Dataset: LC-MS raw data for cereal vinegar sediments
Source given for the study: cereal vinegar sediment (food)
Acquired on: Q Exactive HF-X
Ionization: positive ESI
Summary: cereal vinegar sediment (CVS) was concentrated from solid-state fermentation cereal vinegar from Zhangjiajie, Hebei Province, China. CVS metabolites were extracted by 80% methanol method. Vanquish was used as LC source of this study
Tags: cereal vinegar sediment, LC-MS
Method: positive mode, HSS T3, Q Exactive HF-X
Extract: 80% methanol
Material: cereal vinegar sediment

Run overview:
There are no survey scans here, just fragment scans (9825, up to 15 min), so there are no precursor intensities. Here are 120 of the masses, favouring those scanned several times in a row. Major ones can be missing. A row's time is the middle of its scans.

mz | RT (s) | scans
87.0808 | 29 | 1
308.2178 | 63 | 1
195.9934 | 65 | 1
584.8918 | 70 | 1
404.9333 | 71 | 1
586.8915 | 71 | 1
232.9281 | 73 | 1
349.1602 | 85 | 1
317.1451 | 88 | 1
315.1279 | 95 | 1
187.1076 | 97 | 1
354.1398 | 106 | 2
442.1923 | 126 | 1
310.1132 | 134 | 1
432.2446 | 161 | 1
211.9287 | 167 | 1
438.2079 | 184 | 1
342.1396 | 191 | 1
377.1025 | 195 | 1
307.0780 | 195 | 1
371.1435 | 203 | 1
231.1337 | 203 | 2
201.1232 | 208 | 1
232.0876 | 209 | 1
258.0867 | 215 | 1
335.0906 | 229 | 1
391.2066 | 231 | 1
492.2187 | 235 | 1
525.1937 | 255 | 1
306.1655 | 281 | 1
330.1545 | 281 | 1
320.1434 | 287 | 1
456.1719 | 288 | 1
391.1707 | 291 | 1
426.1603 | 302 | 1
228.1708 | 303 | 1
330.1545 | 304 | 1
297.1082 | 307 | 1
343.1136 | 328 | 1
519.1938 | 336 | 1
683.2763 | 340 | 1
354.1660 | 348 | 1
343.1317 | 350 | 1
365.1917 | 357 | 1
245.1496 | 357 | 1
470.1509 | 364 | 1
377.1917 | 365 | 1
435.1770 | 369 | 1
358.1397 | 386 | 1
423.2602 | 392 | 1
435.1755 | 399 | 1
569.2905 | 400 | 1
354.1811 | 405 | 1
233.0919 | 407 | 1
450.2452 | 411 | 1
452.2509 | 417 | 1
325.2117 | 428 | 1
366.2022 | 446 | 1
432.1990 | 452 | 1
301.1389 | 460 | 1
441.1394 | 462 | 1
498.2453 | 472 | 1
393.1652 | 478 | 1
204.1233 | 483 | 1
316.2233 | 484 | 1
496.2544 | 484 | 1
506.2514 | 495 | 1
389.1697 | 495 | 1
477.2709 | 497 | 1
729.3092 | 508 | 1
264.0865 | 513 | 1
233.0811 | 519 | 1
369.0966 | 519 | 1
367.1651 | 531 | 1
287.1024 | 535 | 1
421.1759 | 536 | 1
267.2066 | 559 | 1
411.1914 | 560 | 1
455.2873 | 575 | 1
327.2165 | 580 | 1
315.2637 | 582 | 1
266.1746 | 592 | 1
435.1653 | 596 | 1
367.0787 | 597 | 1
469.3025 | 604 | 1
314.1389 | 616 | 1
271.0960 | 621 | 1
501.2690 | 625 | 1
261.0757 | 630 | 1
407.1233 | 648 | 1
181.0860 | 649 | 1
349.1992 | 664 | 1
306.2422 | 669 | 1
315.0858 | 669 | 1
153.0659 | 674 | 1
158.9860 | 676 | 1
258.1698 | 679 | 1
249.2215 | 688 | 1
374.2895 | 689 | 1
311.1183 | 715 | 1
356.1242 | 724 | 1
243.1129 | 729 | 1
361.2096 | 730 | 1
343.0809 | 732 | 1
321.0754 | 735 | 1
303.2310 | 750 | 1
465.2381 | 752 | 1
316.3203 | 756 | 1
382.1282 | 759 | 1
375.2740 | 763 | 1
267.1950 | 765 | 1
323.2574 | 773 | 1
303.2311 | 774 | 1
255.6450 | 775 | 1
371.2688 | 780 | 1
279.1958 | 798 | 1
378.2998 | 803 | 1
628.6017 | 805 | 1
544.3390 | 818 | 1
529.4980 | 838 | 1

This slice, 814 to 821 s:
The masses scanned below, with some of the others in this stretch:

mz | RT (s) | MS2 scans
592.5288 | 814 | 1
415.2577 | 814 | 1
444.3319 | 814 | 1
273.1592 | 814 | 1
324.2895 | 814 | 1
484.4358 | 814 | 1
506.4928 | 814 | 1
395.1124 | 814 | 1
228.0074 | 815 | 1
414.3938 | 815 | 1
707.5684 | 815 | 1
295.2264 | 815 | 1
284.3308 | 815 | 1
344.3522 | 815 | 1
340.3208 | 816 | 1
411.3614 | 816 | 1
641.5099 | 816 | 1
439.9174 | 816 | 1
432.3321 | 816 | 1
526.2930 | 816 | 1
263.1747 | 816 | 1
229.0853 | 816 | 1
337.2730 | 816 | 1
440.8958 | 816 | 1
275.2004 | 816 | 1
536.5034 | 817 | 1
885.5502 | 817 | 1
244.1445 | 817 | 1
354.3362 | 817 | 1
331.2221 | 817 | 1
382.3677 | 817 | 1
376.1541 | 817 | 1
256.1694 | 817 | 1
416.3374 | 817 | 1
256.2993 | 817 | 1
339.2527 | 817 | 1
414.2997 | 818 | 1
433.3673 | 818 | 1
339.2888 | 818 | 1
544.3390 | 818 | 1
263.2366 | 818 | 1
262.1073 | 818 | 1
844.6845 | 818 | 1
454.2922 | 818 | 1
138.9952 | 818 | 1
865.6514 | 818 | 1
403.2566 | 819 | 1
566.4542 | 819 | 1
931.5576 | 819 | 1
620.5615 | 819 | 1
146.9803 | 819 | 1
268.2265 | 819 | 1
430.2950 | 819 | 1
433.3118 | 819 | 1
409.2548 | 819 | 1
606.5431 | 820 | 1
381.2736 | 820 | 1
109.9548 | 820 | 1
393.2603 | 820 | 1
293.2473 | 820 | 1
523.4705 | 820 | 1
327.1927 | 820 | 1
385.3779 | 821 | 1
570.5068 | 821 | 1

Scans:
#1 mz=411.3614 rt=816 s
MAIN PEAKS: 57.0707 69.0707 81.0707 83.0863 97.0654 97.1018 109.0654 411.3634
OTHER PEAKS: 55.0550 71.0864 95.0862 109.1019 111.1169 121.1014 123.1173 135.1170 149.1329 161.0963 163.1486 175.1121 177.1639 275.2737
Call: Composition C29H47O+; not identified further. Likely class: Steroids and steroid derivatives.
Assigned peaks:
55.0550: C4H7+
57.0707: C4H9+
69.0707: C5H9+
71.0864: C5H11+
81.0707: C6H9+
83.0863: C6H11+
95.0862: C7H11+
97.0654: C6H9O+
97.1018: C7H13+
109.0654: C7H9O+
109.1019: C8H13+
111.1169: C8H15+
121.1014: C9H13+
123.1173: C9H15+
135.1170: C10H15+
149.1329: C11H17+
161.0963: C11H13O+
163.1486: C12H19+
175.1121: C12H15O+
177.1639: C13H21+
275.2737: C20H35+
411.3634: precursor

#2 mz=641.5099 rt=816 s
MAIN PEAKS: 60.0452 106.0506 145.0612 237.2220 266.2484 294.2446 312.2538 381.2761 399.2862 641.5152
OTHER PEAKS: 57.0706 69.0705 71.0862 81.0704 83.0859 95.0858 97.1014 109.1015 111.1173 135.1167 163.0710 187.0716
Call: Likely formula C36H68N2O7 ([M+H]+, ion C36H69N2O7+). Likely class: Carboxylic acids and derivatives.
Assigned peaks:
57.0706: C4H9+
60.0452: C2H6NO+
69.0705: C5H9+
71.0862: C5H11+
81.0704: C6H9+
83.0859: C6H11+
95.0858: C7H11+
97.1014: C7H13+
106.0506: C3H8NO3+
109.1015: C8H13+
111.1173: C8H15+
135.1167: C10H15+
145.0612: C5H9N2O3+
187.0716: C7H11N2O4+
237.2220: C16H29O+
266.2484: C17H32NO+
294.2446: C18H32NO2+
312.2538: C18H34NO3+
381.2761: C21H37N2O4+
399.2862: C21H39N2O5+
641.5152: precursor
Ranked candidates for C36H68N2O7 [M+H]+:
CC(C)CCCCCCCCCCCC(=O)OC(CCCCCCCCCCC(C)C)CC(=O)NCC(=O)NC(CO)C(=O)O, p=10%
Topostin D (D640), CCCCCCCCCCCCCC(CC(=O)NCC(=O)NC(CO)C(=O)O)OC(=O)CCCCCCCCCCCC(C)C, p=8%
other, p=82%

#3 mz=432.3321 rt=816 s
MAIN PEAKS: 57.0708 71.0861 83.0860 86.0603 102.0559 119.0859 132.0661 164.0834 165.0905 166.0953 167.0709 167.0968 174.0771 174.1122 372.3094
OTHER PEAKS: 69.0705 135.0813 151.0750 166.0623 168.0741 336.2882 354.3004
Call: Best ion formula, uncertain: C23H46NO6+.
Assigned peaks:
57.0708: C4H9+
69.0705: C5H9+
71.0861: C5H11+
83.0860: C6H11+
119.0859: C9H11+
135.0813: C9H11O+
164.0834: C10H12O2+•
166.0623: C9H10O3+•
167.0709: C9H11O3+
174.0771: C7H12NO4+

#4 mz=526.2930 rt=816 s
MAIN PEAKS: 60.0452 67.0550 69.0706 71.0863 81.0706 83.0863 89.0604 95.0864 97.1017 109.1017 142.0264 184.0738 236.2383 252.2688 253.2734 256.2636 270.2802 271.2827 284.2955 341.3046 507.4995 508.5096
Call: Small ions: 109.1017 C8H13+, 97.1017 C7H13+, 95.0864 C7H11+, 89.0604 C4H9O2+, 83.0863 C6H11+, 81.0706 C6H9+, 71.0863 C5H11+, 69.0706 C5H9+, 67.0550 C5H7+, 60.0452 C2H6NO+.

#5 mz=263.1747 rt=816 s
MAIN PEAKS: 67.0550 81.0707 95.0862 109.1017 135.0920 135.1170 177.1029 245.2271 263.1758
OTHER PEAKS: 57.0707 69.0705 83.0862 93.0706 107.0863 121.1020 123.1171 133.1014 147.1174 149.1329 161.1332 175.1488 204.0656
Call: Formula candidates: C15H23N2O2+, score 0.38. Small ions: 161.1332 C12H17+, 149.1329 C11H17+, 147.1174 C11H15+, 135.1170 C10H15+, 135.0920 C8H11N2+, 133.1014 C10H13+, 123.1171 C9H15+, 121.1020 C9H13+, 109.1017 C8H13+, 107.0863 C8H11+, 95.0862 C7H11+, 93.0706 C7H9+, 83.0862 C6H11+, 81.0707 C6H9+, 69.0705 C5H9+, 67.0550 C5H7+, 57.0707 C4H9+.

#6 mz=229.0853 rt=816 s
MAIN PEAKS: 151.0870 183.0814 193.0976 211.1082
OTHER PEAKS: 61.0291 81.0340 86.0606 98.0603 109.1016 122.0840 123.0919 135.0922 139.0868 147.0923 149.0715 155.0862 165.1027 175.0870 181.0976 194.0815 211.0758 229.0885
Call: Best ion formula, uncertain: C14H13O3+.

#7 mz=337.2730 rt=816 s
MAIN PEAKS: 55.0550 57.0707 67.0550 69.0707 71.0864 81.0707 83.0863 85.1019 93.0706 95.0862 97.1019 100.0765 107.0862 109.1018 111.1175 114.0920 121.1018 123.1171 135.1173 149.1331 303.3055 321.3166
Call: Composition C21H37O3+; not identified further.
Assigned peaks:
55.0550: C4H7+
57.0707: C4H9+
67.0550: C5H7+
69.0707: C5H9+
71.0864: C5H11+
81.0707: C6H9+
83.0863: C6H11+
85.1019: C6H13+
93.0706: C7H9+
95.0862: C7H11+
97.1019: C7H13+
107.0862: C8H11+
109.1018: C8H13+
111.1175: C8H15+
121.1018: C9H13+
123.1171: C9H15+
135.1173: C10H15+
149.1331: C11H17+

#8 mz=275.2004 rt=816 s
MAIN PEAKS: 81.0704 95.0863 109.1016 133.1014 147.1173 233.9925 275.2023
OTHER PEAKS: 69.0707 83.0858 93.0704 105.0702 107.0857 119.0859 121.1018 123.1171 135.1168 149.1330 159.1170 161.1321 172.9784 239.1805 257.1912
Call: Composition C18H27O2+; not identified further. A better scan would help confirm this.
Assigned peaks:
69.0707: C5H9+
81.0704: C6H9+
83.0858: C6H11+
93.0704: C7H9+
95.0863: C7H11+
105.0702: C8H9+
107.0857: C8H11+
109.1016: C8H13+
119.0859: C9H11+
121.1018: C9H13+
123.1171: C9H15+
133.1014: C10H13+
135.1168: C10H15+
147.1173: C11H15+
149.1330: C11H17+
159.1170: C12H15+
239.1805: C18H23+ (loss of 2 H2O)
257.1912: C18H25O+ (loss of H2O)
275.2023: precursor

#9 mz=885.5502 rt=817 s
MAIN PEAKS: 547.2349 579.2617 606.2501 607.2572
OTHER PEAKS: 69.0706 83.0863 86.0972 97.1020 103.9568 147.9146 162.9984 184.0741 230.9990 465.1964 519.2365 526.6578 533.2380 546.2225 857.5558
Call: Tentatively Pheophytin-b, C=Cc1c(C)c2cc3nc(c4c5[nH]c(cc6nc(cc1[nH]2)C(C=O)=C6CC)c(C)c5C(=O)C4C(=O)OC)C(CCC(=O)OCC=C(C)CCCC(C)CCCC(C)CCCC(C)C)C3C or a related isomer (C55H72N4O6, [M+H]+). Likely class: Tetrapyrroles and derivatives.
Assigned peaks:
547.2349: C33H31N4O4+
579.2617: C34H35N4O5+
606.2501: C35H34N4O6+•
607.2572: C35H35N4O6+

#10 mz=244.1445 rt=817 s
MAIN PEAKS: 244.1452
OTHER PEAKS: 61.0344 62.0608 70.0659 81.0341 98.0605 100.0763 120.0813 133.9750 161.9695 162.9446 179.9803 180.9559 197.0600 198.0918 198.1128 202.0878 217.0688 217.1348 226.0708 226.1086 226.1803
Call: Best ion formula, uncertain: C14H18N3O+.
Assigned peaks:
62.0608: C2H8NO+
70.0659: C4H8N+
81.0341: C5H5O+
98.0605: C5H8NO+
100.0763: C5H10NO+
120.0813: C8H10N+
198.0918: C13H12NO+ (loss of CH6N2)
217.1348: C13H17N2O+ (loss of HCN)
244.1452: precursor

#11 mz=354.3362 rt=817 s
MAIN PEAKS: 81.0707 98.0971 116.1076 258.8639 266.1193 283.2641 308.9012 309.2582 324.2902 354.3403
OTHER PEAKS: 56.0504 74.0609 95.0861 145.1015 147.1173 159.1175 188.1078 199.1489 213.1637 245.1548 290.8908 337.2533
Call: Likely formula C22H43NO2 ([M+H]+, ion C22H44NO2+).
Assigned peaks:
56.0504: C3H6N+
74.0609: C3H8NO+
81.0707: C6H9+
95.0861: C7H11+
98.0971: C6H12N+
116.1076: C6H14NO+
145.1015: C11H13+
147.1173: C11H15+
159.1175: C12H15+
283.2641: C18H35O2+ (loss of C4H9N)
324.2902: C20H38NO2+ (loss of C2H6)
354.3403: precursor

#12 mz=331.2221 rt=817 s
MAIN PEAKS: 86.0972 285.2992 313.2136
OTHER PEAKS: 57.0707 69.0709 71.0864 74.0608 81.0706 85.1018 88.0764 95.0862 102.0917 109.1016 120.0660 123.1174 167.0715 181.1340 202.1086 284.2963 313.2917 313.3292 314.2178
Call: Mass differences fit H2O to 313.2136. Small ions: 123.1174 C9H15+, 120.0660 C4H10NO3+, 102.0917 C5H12NO+, 95.0862 C7H11+, 88.0764 C4H10NO+, 86.0972 C5H12N+, 81.0706 C6H9+, 74.0608 C3H8NO+, 71.0864 C5H11+, 57.0707 C4H9+.

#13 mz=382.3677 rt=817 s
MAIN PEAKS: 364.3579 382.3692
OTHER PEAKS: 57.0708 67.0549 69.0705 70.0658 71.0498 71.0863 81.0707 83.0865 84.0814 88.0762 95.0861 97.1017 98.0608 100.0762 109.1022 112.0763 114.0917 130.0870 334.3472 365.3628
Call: Likely formula C24H47NO2 ([M+H]+, ion C24H48NO2+).
Assigned peaks:
57.0708: C4H9+
81.0707: C6H9+
84.0814: C5H10N+
95.0861: C7H11+
98.0608: C5H8NO+
112.0763: C6H10NO+
114.0917: C6H12NO+
334.3472: C23H44N+ (loss of CH4O2)
364.3579: C24H46NO+ (loss of H2O)
382.3692: precursor

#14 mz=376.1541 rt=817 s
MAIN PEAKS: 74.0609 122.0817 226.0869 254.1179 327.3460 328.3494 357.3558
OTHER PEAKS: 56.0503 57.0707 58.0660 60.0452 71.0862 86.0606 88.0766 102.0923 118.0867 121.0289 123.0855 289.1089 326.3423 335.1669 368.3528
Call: Small ions: 122.0817 C4H12NO3+, 118.0867 C5H12NO2+, 102.0923 C5H12NO+, 88.0766 C4H10NO+, 74.0609 C3H8NO+, 71.0862 C5H11+, 58.0660 C3H8N+, 57.0707 C4H9+, 56.0503 C3H6N+.

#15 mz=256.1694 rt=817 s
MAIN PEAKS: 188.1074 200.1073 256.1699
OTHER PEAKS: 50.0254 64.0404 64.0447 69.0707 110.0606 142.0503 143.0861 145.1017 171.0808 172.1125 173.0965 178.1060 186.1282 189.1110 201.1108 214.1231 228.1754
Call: Composition C17H22NO+; not identified further.
Assigned peaks:
69.0707: C5H9+
110.0606: C6H8NO+
143.0861: C11H11+
171.0808: C12H11O+ (loss of C5H11N)
172.1125: C12H14N+ (loss of C5H8O)
186.1282: C13H16N+ (loss of C4H6O)
188.1074: C12H14NO+ (loss of C5H8)
200.1073: C13H14NO+ (loss of C4H8)
214.1231: C14H16NO+ (loss of C3H6)
228.1754: C16H22N+ (loss of CO)
256.1699: precursor

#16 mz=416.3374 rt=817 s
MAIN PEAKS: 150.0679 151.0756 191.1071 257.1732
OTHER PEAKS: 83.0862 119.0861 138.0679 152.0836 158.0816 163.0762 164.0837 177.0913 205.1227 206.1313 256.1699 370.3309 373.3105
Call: Level 4: C23H45NO5 | [M+H]+.
Assigned peaks:
150.0679: C9H10O2+•
151.0756: C9H11O2+
152.0836: C9H12O2+•
191.1071: C12H15O2+

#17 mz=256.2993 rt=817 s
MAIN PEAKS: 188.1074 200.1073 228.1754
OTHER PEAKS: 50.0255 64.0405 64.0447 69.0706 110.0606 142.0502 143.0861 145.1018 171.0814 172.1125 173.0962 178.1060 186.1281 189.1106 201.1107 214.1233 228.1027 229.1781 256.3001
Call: No confident match or formula.

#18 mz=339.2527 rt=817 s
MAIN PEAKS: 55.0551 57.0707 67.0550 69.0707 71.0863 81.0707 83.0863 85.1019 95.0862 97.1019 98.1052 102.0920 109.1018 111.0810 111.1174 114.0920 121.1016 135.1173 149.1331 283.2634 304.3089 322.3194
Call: Small ions: 149.1331 C11H17+, 135.1173 C10H15+, 121.1016 C9H13+, 114.0920 C6H12NO+, 111.1174 C8H15+, 111.0810 C7H11O+, 109.1018 C8H13+, 102.0920 C5H12NO+, 97.1019 C7H13+, 95.0862 C7H11+, 85.1019 C6H13+, 83.0863 C6H11+, 81.0707 C6H9+, 71.0863 C5H11+, 69.0707 C5H9+, 67.0550 C5H7+, 57.0707 C4H9+, 55.0551 C4H7+.

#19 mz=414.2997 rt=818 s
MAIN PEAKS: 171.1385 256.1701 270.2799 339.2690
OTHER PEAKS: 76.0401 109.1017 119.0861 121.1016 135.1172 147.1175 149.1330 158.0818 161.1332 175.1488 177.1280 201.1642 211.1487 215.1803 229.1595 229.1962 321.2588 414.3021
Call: Composition C26H40NO3+; not identified further.
Assigned peaks:
76.0401: C2H6NO2+
119.0861: C9H11+
149.1330: C11H17+
158.0818: C7H12NO3+
161.1332: C12H17+
171.1385: C10H19O2+
201.1642: C15H21+
215.1803: C16H23+
256.1701: C17H22NO+
321.2588: C24H33+ (loss of C2H7NO3)
339.2690: C24H35O+ (loss of C2H5NO2)
414.3021: precursor

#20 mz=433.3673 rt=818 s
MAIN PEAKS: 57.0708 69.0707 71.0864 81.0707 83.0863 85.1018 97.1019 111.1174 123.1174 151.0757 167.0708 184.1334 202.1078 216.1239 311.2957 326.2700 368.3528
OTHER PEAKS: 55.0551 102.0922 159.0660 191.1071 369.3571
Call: Best ion formula, uncertain: C28H49O3+.
Assigned peaks:
55.0551: C4H7+
57.0708: C4H9+
69.0707: C5H9+
71.0864: C5H11+
81.0707: C6H9+
83.0863: C6H11+
85.1018: C6H13+
97.1019: C7H13+
111.1174: C8H15+
123.1174: C9H15+
151.0757: C9H11O2+
167.0708: C9H11O3+
191.1071: C12H15O2+
311.2957: C20H39O2+

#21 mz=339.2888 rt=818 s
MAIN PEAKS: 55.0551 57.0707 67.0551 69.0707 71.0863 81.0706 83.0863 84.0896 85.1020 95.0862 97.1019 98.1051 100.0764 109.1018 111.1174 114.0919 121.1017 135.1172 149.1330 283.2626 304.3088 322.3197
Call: Composition C21H39O3+; not identified further. Likely class: Glycerolipids.
Assigned peaks:
55.0551: C4H7+
57.0707: C4H9+
67.0551: C5H7+
69.0707: C5H9+
71.0863: C5H11+
81.0706: C6H9+
83.0863: C6H11+
85.1020: C6H13+
95.0862: C7H11+
97.1019: C7H13+
109.1018: C8H13+
111.1174: C8H15+
121.1017: C9H13+
135.1172: C10H15+
149.1330: C11H17+

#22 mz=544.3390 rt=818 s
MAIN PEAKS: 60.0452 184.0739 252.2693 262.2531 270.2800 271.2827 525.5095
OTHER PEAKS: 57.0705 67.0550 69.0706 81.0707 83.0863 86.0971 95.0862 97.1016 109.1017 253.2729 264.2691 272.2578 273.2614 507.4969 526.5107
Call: Likely formula C28H50NO7P ([M+H]+, ion C28H51NO7P+). Likely class: Glycerophospholipids.
Assigned peaks:
60.0452: C2H6NO+
67.0550: C5H7+
81.0707: C6H9+
83.0863: C6H11+
86.0971: C5H12N+
95.0862: C7H11+
109.1017: C8H13+
184.0739: C5H15NO4P+
252.2693: C17H34N+
262.2531: C18H32N+
264.2691: C18H34N+
270.2800: C17H36NO+

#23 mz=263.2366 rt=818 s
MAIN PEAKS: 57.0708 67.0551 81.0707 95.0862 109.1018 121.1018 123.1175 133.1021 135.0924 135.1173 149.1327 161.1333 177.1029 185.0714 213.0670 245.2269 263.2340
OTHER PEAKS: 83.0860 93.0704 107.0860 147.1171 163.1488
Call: Mass differences fit H2O to 245.2269. Small ions: 163.1488 C12H19+, 161.1333 C12H17+, 149.1327 C11H17+, 147.1171 C11H15+, 135.1173 C10H15+, 133.1021 C10H13+, 123.1175 C9H15+, 121.1018 C9H13+, 109.1018 C8H13+, 107.0860 C8H11+, 95.0862 C7H11+, 93.0704 C7H9+, 83.0860 C6H11+, 81.0707 C6H9+, 67.0551 C5H7+.

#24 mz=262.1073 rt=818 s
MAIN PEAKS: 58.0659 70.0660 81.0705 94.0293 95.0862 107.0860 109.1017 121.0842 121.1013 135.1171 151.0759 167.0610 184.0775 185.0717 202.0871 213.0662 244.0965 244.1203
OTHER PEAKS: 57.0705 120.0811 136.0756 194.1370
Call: Composition C14H16NO4+; not identified further.
Assigned peaks:
57.0705: C4H9+
58.0659: C3H8N+
70.0660: C4H8N+
81.0705: C6H9+
94.0293: C5H4NO+
95.0862: C7H11+
107.0860: C8H11+
109.1017: C8H13+
120.0811: C8H10N+
121.1013: C9H13+
136.0756: C8H10NO+
151.0759: C9H11O2+
184.0775: C12H10NO+ (loss of C2H6O3)
202.0871: C12H12NO2+ (loss of C2H4O2)

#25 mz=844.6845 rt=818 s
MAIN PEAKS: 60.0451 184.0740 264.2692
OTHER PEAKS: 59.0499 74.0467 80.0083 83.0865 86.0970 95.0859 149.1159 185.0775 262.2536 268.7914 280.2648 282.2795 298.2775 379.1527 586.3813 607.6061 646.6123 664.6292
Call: Small ions: 95.0859 C7H11+, 86.0970 C5H12N+, 60.0451 C2H6NO+.

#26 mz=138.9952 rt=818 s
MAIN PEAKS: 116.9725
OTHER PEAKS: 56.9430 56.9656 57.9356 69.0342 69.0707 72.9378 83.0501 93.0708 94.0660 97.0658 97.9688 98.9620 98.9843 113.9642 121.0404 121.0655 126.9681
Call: Reads as inorganic or metal-containing ion.

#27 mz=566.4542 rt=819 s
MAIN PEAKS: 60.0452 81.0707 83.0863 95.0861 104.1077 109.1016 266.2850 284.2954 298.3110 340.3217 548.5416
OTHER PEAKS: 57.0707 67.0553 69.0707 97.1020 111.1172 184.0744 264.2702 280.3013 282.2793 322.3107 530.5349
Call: Small ions: 111.1172 C8H15+, 109.1016 C8H13+, 104.1077 C5H14NO+, 97.1020 C7H13+, 95.0861 C7H11+, 83.0863 C6H11+, 81.0707 C6H9+, 69.0707 C5H9+, 60.0452 C2H6NO+, 57.0707 C4H9+.

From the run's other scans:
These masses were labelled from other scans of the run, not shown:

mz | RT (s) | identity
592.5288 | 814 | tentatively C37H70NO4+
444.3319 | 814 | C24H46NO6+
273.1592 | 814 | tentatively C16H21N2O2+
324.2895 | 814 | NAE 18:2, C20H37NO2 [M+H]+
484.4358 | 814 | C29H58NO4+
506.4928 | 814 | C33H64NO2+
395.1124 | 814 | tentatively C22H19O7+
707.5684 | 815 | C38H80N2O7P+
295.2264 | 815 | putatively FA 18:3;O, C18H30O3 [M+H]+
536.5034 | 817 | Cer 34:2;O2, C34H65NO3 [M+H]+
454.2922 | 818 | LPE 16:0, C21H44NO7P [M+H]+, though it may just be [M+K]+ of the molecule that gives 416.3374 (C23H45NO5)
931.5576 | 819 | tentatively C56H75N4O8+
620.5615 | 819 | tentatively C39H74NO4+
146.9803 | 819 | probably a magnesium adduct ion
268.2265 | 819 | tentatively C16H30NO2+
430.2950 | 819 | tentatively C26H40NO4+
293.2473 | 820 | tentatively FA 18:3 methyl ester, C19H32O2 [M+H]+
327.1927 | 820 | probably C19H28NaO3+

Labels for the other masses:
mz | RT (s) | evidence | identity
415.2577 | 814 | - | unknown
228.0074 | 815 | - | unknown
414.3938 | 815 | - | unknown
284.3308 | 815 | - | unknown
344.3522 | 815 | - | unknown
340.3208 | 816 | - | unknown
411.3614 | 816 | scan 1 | C29H47O+
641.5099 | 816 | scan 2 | probably C36H68N2O7 [M+H]+
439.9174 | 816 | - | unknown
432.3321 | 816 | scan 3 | tentatively C23H46NO6+
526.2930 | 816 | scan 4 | unknown
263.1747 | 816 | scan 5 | unknown
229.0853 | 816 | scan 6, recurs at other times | tentatively C14H13O3+ (perhaps background, or a peak's tail)
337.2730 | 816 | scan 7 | C21H37O3+
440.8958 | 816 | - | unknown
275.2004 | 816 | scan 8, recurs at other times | probably C18H27O2+ (perhaps background, or a peak's tail)
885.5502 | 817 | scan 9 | tentatively Pheophytin-b or an isomer, C55H72N4O6 [M+H]+
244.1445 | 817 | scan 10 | tentatively C14H18N3O+
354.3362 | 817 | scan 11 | probably C22H43NO2 [M+H]+
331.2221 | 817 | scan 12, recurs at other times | unknown (perhaps background, or a peak's tail)
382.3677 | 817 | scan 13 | probably C24H47NO2 [M+H]+
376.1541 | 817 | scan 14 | unknown
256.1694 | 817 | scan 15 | C17H22NO+
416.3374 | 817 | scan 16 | probably C23H45NO5 [M+H]+
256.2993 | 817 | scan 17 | unknown
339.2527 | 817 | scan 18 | unknown
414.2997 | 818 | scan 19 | C26H40NO3+
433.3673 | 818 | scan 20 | tentatively C28H49O3+
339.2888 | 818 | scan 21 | C21H39O3+
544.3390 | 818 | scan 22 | probably C28H50NO7P [M+H]+
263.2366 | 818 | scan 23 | unknown
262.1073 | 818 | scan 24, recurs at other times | C14H16NO4+ (perhaps background, or a peak's tail)
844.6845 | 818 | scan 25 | unknown
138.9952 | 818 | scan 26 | probably an inorganic or metal-containing ion
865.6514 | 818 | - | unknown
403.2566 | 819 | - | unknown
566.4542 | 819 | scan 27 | unknown
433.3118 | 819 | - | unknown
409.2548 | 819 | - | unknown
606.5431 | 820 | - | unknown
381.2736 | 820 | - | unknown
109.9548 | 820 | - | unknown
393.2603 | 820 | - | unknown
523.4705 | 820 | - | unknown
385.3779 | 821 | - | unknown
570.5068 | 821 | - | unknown